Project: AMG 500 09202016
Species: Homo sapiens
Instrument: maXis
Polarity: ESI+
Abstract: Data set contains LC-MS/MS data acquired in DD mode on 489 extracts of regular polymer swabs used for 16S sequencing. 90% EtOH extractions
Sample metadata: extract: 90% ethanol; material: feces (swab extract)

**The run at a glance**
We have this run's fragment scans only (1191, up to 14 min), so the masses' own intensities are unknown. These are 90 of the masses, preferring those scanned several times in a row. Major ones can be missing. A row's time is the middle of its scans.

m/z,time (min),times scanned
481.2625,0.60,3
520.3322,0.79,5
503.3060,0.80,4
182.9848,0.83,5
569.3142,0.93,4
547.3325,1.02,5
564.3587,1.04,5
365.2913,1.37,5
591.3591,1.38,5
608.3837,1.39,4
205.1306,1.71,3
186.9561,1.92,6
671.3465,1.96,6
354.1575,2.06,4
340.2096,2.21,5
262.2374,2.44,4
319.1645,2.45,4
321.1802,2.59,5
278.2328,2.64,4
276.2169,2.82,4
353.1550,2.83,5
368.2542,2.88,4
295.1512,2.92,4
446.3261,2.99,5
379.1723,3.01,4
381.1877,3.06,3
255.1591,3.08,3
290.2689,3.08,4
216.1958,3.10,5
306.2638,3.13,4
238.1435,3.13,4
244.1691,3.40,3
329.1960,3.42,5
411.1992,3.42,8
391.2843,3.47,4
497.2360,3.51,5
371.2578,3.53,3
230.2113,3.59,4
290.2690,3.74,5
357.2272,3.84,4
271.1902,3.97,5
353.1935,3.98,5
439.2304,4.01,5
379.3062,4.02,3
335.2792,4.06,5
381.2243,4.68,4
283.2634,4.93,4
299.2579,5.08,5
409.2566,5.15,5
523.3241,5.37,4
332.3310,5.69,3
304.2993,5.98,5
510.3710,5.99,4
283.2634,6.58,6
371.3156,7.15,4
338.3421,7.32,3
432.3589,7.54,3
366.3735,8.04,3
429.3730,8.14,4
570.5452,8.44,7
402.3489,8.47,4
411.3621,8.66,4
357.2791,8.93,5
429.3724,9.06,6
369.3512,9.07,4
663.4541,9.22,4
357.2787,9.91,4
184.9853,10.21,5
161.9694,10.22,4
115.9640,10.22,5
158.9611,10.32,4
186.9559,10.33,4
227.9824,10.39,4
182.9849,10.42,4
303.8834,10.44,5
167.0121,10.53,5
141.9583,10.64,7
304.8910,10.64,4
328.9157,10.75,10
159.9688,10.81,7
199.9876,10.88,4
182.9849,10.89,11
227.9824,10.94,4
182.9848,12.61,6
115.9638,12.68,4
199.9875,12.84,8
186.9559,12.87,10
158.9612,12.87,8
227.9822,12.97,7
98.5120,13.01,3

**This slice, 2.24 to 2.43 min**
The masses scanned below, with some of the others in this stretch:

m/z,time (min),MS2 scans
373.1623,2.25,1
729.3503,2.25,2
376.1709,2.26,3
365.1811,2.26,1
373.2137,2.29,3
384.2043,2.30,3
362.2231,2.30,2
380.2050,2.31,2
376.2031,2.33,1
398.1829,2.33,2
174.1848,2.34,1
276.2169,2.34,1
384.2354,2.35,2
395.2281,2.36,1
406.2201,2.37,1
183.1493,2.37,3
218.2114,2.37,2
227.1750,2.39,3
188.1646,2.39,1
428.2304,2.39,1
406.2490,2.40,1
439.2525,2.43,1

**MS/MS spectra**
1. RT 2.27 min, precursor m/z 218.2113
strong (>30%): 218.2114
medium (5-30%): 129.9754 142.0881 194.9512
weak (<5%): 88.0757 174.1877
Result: Tentative composition C12H28NO2+.

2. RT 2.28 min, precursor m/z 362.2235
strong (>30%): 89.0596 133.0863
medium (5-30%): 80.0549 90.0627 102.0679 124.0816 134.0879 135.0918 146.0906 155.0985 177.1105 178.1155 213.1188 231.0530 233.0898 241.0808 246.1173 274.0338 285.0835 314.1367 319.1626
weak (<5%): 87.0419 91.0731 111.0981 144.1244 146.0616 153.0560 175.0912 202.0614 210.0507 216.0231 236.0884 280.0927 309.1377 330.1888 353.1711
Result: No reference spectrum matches. Formula: undetermined. Small ions: 135.0918 C8H11N2+, 133.0863 C6H13O3+, 89.0596 C4H9O2+.

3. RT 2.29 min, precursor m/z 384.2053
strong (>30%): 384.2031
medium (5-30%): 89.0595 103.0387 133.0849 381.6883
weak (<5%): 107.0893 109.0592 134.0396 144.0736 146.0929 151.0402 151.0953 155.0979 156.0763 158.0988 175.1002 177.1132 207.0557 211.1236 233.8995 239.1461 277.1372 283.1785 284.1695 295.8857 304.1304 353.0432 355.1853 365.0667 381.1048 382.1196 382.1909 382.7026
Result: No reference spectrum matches. Formula: undetermined. Small ions: 156.0763 C6H10N3O2+, 103.0387 C4H7O3+, 89.0595 C4H9O2+.

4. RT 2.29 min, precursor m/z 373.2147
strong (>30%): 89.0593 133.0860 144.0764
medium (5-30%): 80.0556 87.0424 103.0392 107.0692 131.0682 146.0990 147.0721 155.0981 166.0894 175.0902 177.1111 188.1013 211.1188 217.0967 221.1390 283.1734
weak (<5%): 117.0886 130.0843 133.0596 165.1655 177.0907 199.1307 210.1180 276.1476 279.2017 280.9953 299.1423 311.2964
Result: Likely magnesium adduct ion: MgC11H33N4O8+. Estimated probability 0.58.

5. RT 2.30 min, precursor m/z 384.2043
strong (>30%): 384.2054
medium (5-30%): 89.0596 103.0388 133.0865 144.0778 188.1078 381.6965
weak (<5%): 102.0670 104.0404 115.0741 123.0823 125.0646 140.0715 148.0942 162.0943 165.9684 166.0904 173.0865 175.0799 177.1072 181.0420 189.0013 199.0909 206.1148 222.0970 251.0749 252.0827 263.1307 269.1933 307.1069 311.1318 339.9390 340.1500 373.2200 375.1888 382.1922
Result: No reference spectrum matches. Formula: undetermined. Small ions: 133.0865 C6H13O3+, 103.0388 C4H7O3+, 89.0596 C4H9O2+.

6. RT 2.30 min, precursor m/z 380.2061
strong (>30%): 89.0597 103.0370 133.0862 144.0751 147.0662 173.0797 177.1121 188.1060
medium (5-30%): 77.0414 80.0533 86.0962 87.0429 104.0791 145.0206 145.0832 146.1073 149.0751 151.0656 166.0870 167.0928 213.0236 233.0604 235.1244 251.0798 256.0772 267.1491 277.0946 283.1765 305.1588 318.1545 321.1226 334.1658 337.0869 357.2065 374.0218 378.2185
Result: Tentative composition C20H30NO6+.

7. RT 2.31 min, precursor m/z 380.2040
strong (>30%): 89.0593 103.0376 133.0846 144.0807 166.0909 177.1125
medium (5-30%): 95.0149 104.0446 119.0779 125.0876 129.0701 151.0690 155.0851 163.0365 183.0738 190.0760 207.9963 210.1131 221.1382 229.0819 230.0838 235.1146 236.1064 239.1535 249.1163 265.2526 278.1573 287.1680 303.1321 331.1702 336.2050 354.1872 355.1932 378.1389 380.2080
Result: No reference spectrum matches. Formula: undetermined. Small ions: 155.0851 C12H11+, 144.0807 C10H10N+, 129.0701 C10H9+, 89.0593 C4H9O2+.

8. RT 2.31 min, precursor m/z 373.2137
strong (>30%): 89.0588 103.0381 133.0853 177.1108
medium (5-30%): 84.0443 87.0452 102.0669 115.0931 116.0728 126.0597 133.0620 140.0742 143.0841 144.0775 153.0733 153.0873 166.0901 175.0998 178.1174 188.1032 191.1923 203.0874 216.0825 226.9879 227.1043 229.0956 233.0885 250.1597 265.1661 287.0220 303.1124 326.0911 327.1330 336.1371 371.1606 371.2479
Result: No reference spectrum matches. Formula: undetermined. Small ions: 103.0381 C4H7O3+, 89.0588 C4H9O2+, 84.0443 C4H6NO+.

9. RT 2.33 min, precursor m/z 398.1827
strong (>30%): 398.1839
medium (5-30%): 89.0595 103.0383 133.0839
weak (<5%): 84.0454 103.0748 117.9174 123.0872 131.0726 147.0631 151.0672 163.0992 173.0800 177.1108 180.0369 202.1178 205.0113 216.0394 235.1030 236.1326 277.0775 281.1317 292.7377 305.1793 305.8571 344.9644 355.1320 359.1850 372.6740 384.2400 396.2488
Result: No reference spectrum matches. Formula: undetermined. Small ions: 103.0383 C4H7O3+, 89.0595 C4H9O2+.

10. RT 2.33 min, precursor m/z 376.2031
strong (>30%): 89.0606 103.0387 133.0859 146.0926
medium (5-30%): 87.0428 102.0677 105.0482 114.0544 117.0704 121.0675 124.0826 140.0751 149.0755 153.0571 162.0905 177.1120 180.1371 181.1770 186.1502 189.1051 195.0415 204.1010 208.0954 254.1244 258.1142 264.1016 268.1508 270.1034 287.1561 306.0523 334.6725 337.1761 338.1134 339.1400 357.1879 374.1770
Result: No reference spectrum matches. Formula: undetermined. Small ions: 133.0859 C6H13O3+, 117.0704 C9H9+, 114.0544 C5H8NO2+, 103.0387 C4H7O3+.

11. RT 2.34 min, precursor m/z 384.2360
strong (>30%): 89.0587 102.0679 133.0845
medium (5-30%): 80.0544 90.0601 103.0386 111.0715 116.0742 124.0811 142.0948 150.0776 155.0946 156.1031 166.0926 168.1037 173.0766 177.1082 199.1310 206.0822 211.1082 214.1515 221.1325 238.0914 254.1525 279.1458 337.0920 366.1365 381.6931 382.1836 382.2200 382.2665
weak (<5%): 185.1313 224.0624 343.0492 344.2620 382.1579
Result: Tentative composition C20H34NO6+. A better scan would help confirm this. Estimated probability 0.78.
Peak formulas, by exact mass: 254.1525 = C17H20NO+; 221.1325 = C17H17+; 185.1313 = C14H17+; 103.0386 = C4H7O3+; 89.0587 = C4H9O2+

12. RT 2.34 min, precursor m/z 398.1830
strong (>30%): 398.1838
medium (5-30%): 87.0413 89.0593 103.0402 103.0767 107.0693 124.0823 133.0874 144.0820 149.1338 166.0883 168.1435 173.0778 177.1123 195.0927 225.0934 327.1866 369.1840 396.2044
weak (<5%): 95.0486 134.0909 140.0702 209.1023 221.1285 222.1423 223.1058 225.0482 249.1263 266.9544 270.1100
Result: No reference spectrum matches. Formula: undetermined. Small ions: 107.0693 C4H11O3+, 89.0593 C4H9O2+.

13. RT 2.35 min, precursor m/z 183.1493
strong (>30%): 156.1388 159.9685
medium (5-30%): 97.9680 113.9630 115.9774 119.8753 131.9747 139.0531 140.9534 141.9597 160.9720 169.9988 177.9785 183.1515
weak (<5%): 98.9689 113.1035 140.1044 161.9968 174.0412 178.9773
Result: Ion C10H19N2O+, likely [M+H]+ of C10H18N2O; structure open. Much of the strong signal is not assigned to this ion.

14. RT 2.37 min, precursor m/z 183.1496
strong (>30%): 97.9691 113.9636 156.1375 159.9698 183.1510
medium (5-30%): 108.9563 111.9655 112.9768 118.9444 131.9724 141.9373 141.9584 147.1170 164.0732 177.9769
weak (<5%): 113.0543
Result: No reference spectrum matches. Formula: undetermined. Losses from the precursor: HCN to 156.1375.

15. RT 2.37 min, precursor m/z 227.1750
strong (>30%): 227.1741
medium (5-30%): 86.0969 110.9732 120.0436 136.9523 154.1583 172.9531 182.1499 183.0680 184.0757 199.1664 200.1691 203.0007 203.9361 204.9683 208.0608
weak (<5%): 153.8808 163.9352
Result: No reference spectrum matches. Formula: undetermined. Small ions: 154.1583 C10H20N+, 86.0969 C5H12N+.

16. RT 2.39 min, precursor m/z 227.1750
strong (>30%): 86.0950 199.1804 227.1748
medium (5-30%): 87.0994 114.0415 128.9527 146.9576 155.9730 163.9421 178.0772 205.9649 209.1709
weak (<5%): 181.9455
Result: Tentative composition C12H23N2O2+. A better scan would help confirm this.

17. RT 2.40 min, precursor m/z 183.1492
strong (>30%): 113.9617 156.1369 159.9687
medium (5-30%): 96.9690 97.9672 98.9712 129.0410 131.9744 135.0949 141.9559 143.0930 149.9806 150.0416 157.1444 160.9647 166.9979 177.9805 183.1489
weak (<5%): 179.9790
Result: The ion is C10H19N2O+. A better scan would help confirm this. Much of the strong signal is not assigned to this ion.

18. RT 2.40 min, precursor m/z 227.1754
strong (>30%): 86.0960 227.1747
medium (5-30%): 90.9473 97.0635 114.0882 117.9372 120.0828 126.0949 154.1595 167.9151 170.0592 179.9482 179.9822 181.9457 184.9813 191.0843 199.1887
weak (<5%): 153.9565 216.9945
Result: Tentative composition C12H23N2O2+. Estimated probability 0.87.
Peak formulas, by exact mass: 227.1747 = precursor; 154.1595 = C10H20N+ (loss of C2H3NO2); 86.0960 = C5H12N+
Chance of each structure: Cyclo(L-leucyl-leucyl), CC(C)CC1NC(=O)C(CC(C)C)NC1=O as [M+H]+ (9%); Crotetamide, CC=CC(=O)N(CC)C(CC)C(=O)N(C)C as [M+H]+ (5%); Leucylleucine, CC(C)CC(N)C(=O)NC(CC(C)C)C(=O)O as [M+H-H2O]+ (5%); not listed (81%)

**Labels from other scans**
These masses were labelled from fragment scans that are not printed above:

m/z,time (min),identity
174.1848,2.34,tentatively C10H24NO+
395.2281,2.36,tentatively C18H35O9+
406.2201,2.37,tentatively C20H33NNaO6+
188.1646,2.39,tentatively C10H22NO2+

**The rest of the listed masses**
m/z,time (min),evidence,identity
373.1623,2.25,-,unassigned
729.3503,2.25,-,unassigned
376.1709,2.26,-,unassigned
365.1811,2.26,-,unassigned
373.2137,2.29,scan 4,probably a magnesium adduct ion
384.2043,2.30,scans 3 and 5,unassigned
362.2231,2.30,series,"probably a PEG-type polymer or detergent, one of a series with steps of C2H4O"
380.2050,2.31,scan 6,tentatively C20H30NO6+
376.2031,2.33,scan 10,unassigned
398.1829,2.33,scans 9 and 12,unassigned
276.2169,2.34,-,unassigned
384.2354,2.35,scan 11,"tentatively C20H34NO6+, in a PEG-type series, so probably a contaminant"
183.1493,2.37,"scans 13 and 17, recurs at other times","probably C10H18N2O [M+H]+ (the spectrum may be mixed) (perhaps background, or a peak's tail)"
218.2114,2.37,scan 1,tentatively C12H28NO2+
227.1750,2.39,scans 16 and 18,tentatively C12H23N2O2+
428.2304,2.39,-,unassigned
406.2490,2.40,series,"probably a PEG-type polymer or detergent, one of a series with steps of C2H4O"
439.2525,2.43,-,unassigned